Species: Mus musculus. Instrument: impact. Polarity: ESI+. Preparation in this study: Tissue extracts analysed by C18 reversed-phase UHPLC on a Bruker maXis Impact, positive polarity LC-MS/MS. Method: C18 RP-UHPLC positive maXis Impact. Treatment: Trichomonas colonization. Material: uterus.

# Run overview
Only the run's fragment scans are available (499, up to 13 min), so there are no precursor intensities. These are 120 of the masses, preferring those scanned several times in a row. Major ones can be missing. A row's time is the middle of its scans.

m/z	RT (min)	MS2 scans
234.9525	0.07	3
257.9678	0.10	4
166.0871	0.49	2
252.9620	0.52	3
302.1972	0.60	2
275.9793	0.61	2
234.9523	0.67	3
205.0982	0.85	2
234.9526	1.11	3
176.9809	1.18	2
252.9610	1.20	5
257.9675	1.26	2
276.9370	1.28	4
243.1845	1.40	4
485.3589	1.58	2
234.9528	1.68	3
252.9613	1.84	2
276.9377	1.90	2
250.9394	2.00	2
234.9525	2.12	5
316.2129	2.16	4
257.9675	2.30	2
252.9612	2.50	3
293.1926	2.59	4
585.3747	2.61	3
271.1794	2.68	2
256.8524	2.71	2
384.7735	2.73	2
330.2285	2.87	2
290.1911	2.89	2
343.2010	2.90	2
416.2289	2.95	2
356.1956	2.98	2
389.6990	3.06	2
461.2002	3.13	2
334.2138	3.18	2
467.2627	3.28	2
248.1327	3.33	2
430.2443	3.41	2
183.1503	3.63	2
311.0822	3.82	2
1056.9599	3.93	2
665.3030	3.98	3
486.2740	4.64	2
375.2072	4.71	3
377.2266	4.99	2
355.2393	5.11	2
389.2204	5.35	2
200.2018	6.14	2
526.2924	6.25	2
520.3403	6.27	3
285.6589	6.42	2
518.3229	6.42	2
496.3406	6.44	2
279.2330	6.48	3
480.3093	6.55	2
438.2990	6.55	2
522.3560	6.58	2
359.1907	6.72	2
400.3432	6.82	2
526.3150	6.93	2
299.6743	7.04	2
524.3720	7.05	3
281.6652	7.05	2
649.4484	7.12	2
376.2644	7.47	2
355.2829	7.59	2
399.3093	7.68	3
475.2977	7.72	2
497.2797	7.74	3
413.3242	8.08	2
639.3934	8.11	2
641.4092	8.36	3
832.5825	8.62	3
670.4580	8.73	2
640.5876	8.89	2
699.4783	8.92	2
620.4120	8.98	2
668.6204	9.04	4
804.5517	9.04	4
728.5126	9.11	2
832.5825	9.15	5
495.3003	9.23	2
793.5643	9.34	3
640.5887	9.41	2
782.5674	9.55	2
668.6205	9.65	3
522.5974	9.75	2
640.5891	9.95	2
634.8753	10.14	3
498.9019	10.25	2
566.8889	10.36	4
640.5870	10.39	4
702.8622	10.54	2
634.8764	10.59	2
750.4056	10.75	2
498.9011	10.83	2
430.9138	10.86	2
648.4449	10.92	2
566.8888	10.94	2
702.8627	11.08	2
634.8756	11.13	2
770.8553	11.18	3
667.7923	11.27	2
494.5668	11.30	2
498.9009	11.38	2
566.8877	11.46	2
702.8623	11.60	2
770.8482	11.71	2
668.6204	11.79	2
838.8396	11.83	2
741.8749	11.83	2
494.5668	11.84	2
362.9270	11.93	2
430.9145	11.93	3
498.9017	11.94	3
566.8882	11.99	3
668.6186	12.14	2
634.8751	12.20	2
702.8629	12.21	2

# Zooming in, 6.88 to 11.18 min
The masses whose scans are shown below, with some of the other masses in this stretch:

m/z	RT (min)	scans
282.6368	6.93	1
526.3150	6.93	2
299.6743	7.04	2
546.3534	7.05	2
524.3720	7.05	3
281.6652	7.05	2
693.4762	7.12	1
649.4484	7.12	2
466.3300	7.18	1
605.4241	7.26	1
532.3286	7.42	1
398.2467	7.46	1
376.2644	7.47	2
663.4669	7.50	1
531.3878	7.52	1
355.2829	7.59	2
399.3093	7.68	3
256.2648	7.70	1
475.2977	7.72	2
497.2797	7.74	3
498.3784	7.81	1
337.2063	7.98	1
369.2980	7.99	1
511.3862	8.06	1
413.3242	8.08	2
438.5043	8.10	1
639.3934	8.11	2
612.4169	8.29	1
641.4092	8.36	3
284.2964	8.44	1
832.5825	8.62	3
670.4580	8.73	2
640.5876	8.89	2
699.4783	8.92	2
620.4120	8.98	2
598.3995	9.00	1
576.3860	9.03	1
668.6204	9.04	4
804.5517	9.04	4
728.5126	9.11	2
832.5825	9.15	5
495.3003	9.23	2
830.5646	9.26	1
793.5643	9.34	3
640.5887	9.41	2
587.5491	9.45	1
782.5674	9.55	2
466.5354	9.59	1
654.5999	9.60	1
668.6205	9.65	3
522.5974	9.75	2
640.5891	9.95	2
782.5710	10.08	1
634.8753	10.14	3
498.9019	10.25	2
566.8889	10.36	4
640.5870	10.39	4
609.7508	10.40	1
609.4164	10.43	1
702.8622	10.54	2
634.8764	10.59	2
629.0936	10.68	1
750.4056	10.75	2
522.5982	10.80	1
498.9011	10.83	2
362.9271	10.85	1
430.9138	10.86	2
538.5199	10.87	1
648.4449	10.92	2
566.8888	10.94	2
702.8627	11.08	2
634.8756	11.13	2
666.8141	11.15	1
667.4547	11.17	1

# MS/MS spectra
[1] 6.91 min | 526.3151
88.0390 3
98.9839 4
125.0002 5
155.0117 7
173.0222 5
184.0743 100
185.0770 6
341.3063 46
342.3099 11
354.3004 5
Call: A weak lead: LPS 18:0, C24H48NO9P, [M+H]+. (p = 0.58).
Assigned peaks: 354.3004 C21H40NO3+; 341.3063 C21H41O3+; 184.0743 C5H15NO4P+; 173.0222 C3H10O6P+; 155.0117 C3H8O5P+; 125.0002 C2H6O4P+; 98.9839 H4O4P+

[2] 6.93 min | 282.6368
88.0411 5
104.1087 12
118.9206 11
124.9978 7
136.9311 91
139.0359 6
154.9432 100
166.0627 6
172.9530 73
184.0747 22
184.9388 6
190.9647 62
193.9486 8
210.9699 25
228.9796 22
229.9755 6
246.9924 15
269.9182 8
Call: Reads as inorganic or metal-containing ion. (p = 0.80)

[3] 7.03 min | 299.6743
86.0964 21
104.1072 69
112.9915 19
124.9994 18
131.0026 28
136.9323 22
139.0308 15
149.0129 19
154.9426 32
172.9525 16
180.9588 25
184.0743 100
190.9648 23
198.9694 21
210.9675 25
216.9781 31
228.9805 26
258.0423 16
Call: By mass alone: 86.0964 C5H12N+. No formula scored well. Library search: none.

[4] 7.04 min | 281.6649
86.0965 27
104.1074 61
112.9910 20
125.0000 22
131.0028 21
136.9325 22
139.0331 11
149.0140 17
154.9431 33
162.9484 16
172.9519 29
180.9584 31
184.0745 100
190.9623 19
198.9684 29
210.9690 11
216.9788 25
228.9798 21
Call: Reads as inorganic or metal-containing ion. This scan alone may not settle the call. (p = 0.69)

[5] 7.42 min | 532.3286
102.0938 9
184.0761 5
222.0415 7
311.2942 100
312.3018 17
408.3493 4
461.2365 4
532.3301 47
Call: Ranked ion formulas (unconfirmed): C30H46NO7+ 0.37. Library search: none.

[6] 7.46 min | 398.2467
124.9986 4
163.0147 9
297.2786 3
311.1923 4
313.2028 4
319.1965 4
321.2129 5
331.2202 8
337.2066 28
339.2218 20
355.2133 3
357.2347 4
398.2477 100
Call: Composition C26H33NNaO+; not identified further. This ion alone may not settle the call.

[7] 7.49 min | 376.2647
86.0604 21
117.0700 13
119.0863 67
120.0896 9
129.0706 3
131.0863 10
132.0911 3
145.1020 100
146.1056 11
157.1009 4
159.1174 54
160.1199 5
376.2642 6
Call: Best ion formula, uncertain: C26H34NO+. (p = 0.58).
Assigned peaks: 376.2642 C26H34NO+ (precursor); 159.1174 C12H15+; 145.1020 C11H13+; 131.0863 C10H11+; 119.0863 C9H11+; 117.0700 C9H9+; 86.0604 C4H8NO+

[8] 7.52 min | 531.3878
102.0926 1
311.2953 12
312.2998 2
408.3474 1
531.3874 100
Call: Best ion formula, uncertain: C27H56NaO8+. (p = 0.72). Class: Organooxygen compounds. This ion alone may not settle the call.
Assigned peaks: 531.3874 C27H56NaO8+ (precursor); 311.2953 C20H39O2+

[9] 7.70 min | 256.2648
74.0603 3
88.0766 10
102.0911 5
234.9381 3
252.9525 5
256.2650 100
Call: [M+H]+ of C16H33NO; probably Palmitamide, CCCCCCCCCCCCCCCC(N)=O or a near isomer. (p = 0.81).
Ranked candidates for C16H33NO [M+H]+: Palmitamide, CCCCCCCCCCCCCCCC(N)=O: 0.44; none of these: 0.56
Assigned peaks: 256.2650 C16H34NO+ (precursor); 102.0911 C5H12NO+; 88.0766 C4H10NO+; 74.0603 C3H8NO+

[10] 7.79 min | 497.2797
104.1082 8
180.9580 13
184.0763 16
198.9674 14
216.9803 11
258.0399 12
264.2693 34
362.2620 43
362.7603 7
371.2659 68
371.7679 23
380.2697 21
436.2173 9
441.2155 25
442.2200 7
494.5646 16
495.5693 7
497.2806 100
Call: [M+H]+ of C24H40N4O5S; best candidate, uncertain: Cc1c(C)c(S(=O)(=O)NC(N)=NCCCC(N)C(=O)OC(C)(C)C)c(C)c2c1OC(C)(C)CC2. This scan alone may not settle the call. (p = 0.50).
Ranked candidates for C24H40N4O5S [M+H]+: Cc1c(C)c(S(=O)(=O)NC(N)=NCCCC(N)C(=O)OC(C)(C)C)c(C)c2c1OC(C)(C)CC2: 0.50; none of these: 0.50
Assigned peaks: 497.2806 C24H41N4O5S+ (precursor); 441.2155 C20H33N4O5S+ (C4H8 lost); 436.2173 C23H34NO5S+ (CH7N3 lost); 362.2620 C21H36N3S+; 264.2693 C18H34N+; 104.1082 C5H14NO+

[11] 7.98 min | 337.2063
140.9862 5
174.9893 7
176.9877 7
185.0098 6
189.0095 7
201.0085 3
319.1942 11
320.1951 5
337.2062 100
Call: Best ion formula, uncertain: C19H30ClN2O+. This scan alone may not settle the call.

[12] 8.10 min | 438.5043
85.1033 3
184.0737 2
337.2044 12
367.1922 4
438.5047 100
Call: Best ion formula, uncertain: C30H64N+.

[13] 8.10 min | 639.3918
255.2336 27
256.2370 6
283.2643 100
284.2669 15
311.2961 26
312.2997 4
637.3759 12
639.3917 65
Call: Best ion formula, uncertain: C36H56NaO8+. This scan alone may not settle the call. (p = 0.71).
Assigned peaks: 639.3917 C36H56NaO8+ (precursor); 311.2961 C20H39O2+; 283.2643 C18H35O2+; 255.2336 C16H31O2+

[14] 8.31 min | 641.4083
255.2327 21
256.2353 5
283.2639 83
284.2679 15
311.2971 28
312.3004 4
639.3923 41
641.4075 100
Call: Best ion formula, uncertain: C36H58NaO8+. This scan alone may not settle the call. (p = 0.56).
Assigned peaks: 641.4075 C36H58NaO8+ (precursor); 311.2971 C20H39O2+; 283.2639 C18H35O2+; 255.2327 C16H31O2+

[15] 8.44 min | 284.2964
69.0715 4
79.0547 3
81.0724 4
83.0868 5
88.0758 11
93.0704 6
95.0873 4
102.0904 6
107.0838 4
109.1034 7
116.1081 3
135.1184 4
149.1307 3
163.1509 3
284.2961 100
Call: C18H38NO+; most likely C18H37NO as [M+H]+. No structure assigned. (p = 0.79).
Assigned peaks: 284.2961 C18H38NO+ (precursor); 135.1184 C10H15+; 116.1081 C6H14NO+; 102.0904 C5H12NO+; 93.0704 C7H9+; 88.0758 C4H10NO+; 83.0868 C6H11+; 79.0547 C6H7+; 69.0715 C5H9+

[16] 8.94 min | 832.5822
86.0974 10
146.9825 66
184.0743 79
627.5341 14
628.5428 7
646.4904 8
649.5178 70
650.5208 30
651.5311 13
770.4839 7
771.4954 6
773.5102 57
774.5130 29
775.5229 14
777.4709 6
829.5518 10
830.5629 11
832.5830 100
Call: Best ion formula, uncertain: C46H84NNaO8P+. (p = 0.61).
Assigned peaks: 832.5830 C46H84NNaO8P+ (precursor); 775.5229 C43H77NaO8P+ (C3H7N lost); 774.5130 C42H74NNaO8P+ (C4H10 lost); 773.5102 C43H75NaO8P+ (C3H9N lost); 146.9825 C2H5NaO4P+; 86.0974 C5H12N+

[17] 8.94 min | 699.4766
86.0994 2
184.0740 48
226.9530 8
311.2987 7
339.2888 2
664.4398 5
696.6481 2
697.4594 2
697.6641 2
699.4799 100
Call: Best ion formula, uncertain: C37H68N2O8P+.
Assigned peaks: 699.4799 C37H68N2O8P+ (precursor); 664.4398 C37H63NO7P+ (H2O + NH3 lost); 339.2888 C21H39O3+; 184.0740 C5H15NO4P+

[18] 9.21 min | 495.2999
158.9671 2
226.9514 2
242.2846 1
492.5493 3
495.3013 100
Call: Composition C29H45NaO3P+; not identified further. This ion alone may not settle the call.

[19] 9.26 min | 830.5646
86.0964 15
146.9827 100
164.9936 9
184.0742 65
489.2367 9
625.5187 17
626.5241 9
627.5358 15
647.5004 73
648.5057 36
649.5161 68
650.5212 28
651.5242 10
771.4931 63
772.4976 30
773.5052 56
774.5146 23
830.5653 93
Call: Likely the lipid PC 38:5 (C46H82NO8P, [M+Na]+). This scan alone may not settle the call. (p = 0.85).
Assigned peaks: 830.5653 C46H82NNaO8P+ (precursor); 771.4931 C43H73NaO8P+ (C3H9N lost); 626.5241 C35H74NNaO4P+; 489.2367 C25H39NaO6P+; 164.9936 C2H7NaO5P+; 146.9827 C2H5NaO4P+; 86.0964 C5H12N+

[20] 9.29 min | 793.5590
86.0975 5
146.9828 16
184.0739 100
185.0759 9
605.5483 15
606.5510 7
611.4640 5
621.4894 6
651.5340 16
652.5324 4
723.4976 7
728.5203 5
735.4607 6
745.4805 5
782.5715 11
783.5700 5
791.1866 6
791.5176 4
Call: Best ion formula, uncertain: C45H79NO8P+.

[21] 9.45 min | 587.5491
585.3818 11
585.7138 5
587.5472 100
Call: Reads as inorganic or metal-containing ion. This scan alone may not settle the call. (p = 0.78)

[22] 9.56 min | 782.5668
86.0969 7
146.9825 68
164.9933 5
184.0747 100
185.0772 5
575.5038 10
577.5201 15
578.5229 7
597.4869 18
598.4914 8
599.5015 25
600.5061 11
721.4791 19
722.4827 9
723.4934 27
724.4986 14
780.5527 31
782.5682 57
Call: Best ion formula, uncertain: C42H82NNaO8P+. (p = 0.86).
Assigned peaks: 782.5682 C42H82NNaO8P+ (precursor); 723.4934 C39H73NaO8P+ (C3H9N lost); 164.9933 C2H7NaO5P+; 146.9825 C2H5NaO4P+; 86.0969 C5H12N+

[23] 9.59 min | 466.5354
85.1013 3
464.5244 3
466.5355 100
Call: Composition C32H68N+; not identified further.

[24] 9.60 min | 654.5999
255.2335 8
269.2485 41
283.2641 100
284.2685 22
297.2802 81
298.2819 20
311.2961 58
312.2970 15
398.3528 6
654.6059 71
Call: Best ion formula, uncertain: C40H80NO5+.
Assigned peaks: 654.6059 C40H80NO5+ (precursor); 311.2961 C20H39O2+; 297.2802 C19H37O2+; 283.2641 C18H35O2+; 269.2485 C17H33O2+; 255.2335 C16H31O2+

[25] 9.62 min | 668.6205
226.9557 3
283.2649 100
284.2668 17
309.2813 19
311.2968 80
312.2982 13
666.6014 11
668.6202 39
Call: Best ion formula, uncertain: C41H82NO5+.
Assigned peaks: 668.6202 C41H82NO5+ (precursor); 311.2968 C20H39O2+; 309.2813 C20H37O2+; 283.2649 C18H35O2+

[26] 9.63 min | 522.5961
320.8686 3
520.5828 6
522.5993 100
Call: Composition C36H76N+; not identified further. This scan alone may not settle the call.

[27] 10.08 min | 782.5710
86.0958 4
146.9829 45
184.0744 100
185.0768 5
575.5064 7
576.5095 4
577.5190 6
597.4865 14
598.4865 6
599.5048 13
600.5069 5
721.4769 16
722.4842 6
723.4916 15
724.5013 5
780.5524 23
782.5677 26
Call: Best ion formula, uncertain: C42H82NNaO8P+. (p = 0.86). Class: Glycerophospholipids.
Assigned peaks: 782.5677 C42H82NNaO8P+ (precursor); 723.4916 C39H73NaO8P+ (C3H9N lost); 146.9829 C2H5NaO4P+; 86.0958 C5H12N+

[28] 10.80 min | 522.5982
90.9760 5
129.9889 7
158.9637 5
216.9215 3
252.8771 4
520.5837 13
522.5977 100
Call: Composition C36H76N+; not identified further.

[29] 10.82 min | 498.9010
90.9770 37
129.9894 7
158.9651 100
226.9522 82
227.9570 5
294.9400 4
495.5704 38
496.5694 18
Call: Reads as salt cluster ion. (p = 0.96)

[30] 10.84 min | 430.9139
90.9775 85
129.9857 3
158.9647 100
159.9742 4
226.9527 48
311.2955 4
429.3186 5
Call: Reads as salt cluster ion. (p = 0.80)

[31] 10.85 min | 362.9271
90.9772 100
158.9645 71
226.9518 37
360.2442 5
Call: Reads as salt cluster ion. (p = 0.80)

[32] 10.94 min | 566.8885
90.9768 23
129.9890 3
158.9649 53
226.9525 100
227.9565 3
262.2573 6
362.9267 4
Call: Reads as salt cluster ion. (p = 0.80)

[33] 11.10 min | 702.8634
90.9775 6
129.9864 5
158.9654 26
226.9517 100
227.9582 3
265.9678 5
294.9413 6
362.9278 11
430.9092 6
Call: Reads as salt cluster ion. This scan alone may not settle the call. (p = 0.80)

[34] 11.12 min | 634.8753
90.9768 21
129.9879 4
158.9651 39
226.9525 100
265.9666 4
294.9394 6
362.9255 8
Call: Reads as salt cluster ion. (p = 0.80)

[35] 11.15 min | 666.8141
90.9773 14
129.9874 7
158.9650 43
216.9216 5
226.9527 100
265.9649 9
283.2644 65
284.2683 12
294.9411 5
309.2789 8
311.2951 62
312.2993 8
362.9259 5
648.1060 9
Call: Reads as inorganic or metal-containing ion. (p = 0.80)

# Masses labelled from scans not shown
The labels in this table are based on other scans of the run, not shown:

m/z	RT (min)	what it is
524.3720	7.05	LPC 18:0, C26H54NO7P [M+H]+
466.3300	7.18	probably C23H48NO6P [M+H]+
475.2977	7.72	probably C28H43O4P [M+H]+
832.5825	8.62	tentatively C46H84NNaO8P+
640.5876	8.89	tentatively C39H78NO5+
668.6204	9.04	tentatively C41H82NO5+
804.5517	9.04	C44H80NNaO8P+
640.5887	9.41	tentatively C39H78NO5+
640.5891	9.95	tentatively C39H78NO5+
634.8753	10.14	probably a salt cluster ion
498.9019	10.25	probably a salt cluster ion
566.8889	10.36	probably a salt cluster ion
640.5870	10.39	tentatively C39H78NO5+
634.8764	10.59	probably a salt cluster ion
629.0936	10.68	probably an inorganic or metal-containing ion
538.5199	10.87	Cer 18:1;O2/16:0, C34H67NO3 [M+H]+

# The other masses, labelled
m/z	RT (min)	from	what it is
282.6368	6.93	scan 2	probably an inorganic or metal-containing ion
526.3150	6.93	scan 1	tentatively LPS 18:0, C24H48NO9P [M+H]+
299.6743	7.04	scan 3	no label
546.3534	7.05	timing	probably [M+Na]+ of the molecule that gives 524.3720 (LPC 18:0)
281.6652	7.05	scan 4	probably an inorganic or metal-containing ion
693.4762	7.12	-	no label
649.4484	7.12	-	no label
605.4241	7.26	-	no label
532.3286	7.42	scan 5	no label
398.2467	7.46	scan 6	probably C26H33NNaO+
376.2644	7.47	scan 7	tentatively C26H34NO+
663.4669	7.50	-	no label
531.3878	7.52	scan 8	tentatively C27H56NaO8+
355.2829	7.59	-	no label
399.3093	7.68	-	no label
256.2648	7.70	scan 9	likely Palmitamide or an isomer, C16H33NO [M+H]+, usually a lab contaminant
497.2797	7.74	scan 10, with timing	tentatively Cc1c(C)c(S(=O)(=O)NC(N)=NCCCC(N)C(=O)OC(C)(C)C)c(C)c2c1OC(C)(C)CC2, C24H40N4O5S [M+H]+, though it may just be [M+Na]+ of the molecule that gives 475.2977 (C28H43O4P)
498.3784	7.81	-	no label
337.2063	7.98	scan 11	tentatively C19H30ClN2O+
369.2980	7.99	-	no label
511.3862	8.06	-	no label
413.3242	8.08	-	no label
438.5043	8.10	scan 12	tentatively C30H64N+
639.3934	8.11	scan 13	tentatively C36H56NaO8+
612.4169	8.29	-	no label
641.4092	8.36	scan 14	tentatively C36H58NaO8+
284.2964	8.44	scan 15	probably C18H37NO [M+H]+
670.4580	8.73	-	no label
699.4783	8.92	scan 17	tentatively C37H68N2O8P+
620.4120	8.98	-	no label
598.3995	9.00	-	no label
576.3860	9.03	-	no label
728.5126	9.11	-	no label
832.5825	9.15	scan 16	tentatively C46H84NNaO8P+
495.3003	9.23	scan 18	probably C29H45NaO3P+
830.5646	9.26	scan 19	likely PC 38:5, C46H82NO8P [M+Na]+
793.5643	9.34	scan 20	perhaps an isotope peak of C45H79NO8P+
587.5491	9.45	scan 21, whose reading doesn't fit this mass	no label
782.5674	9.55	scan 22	tentatively C42H82NNaO8P+
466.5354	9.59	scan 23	probably C32H68N+
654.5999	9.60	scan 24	tentatively C40H80NO5+
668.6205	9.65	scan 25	tentatively C41H82NO5+
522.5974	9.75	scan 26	probably C36H76N+
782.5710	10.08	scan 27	tentatively C42H82NNaO8P+
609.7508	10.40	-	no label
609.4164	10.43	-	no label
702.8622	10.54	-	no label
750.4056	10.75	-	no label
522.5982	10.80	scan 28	probably C36H76N+
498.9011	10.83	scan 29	probably a salt cluster ion
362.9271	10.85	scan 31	probably a salt cluster ion
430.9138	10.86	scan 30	probably a salt cluster ion
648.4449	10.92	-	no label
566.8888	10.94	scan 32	probably a salt cluster ion
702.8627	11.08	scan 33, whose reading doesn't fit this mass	no label
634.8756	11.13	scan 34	probably a salt cluster ion
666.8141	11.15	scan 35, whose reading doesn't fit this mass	no label
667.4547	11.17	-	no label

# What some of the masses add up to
- At 7.05 min, 2 masses probably come from one molecule, LPC 18:0 (C26H54NO7P): 524.3720 [M+H]+ and 546.3534 [M+Na]+.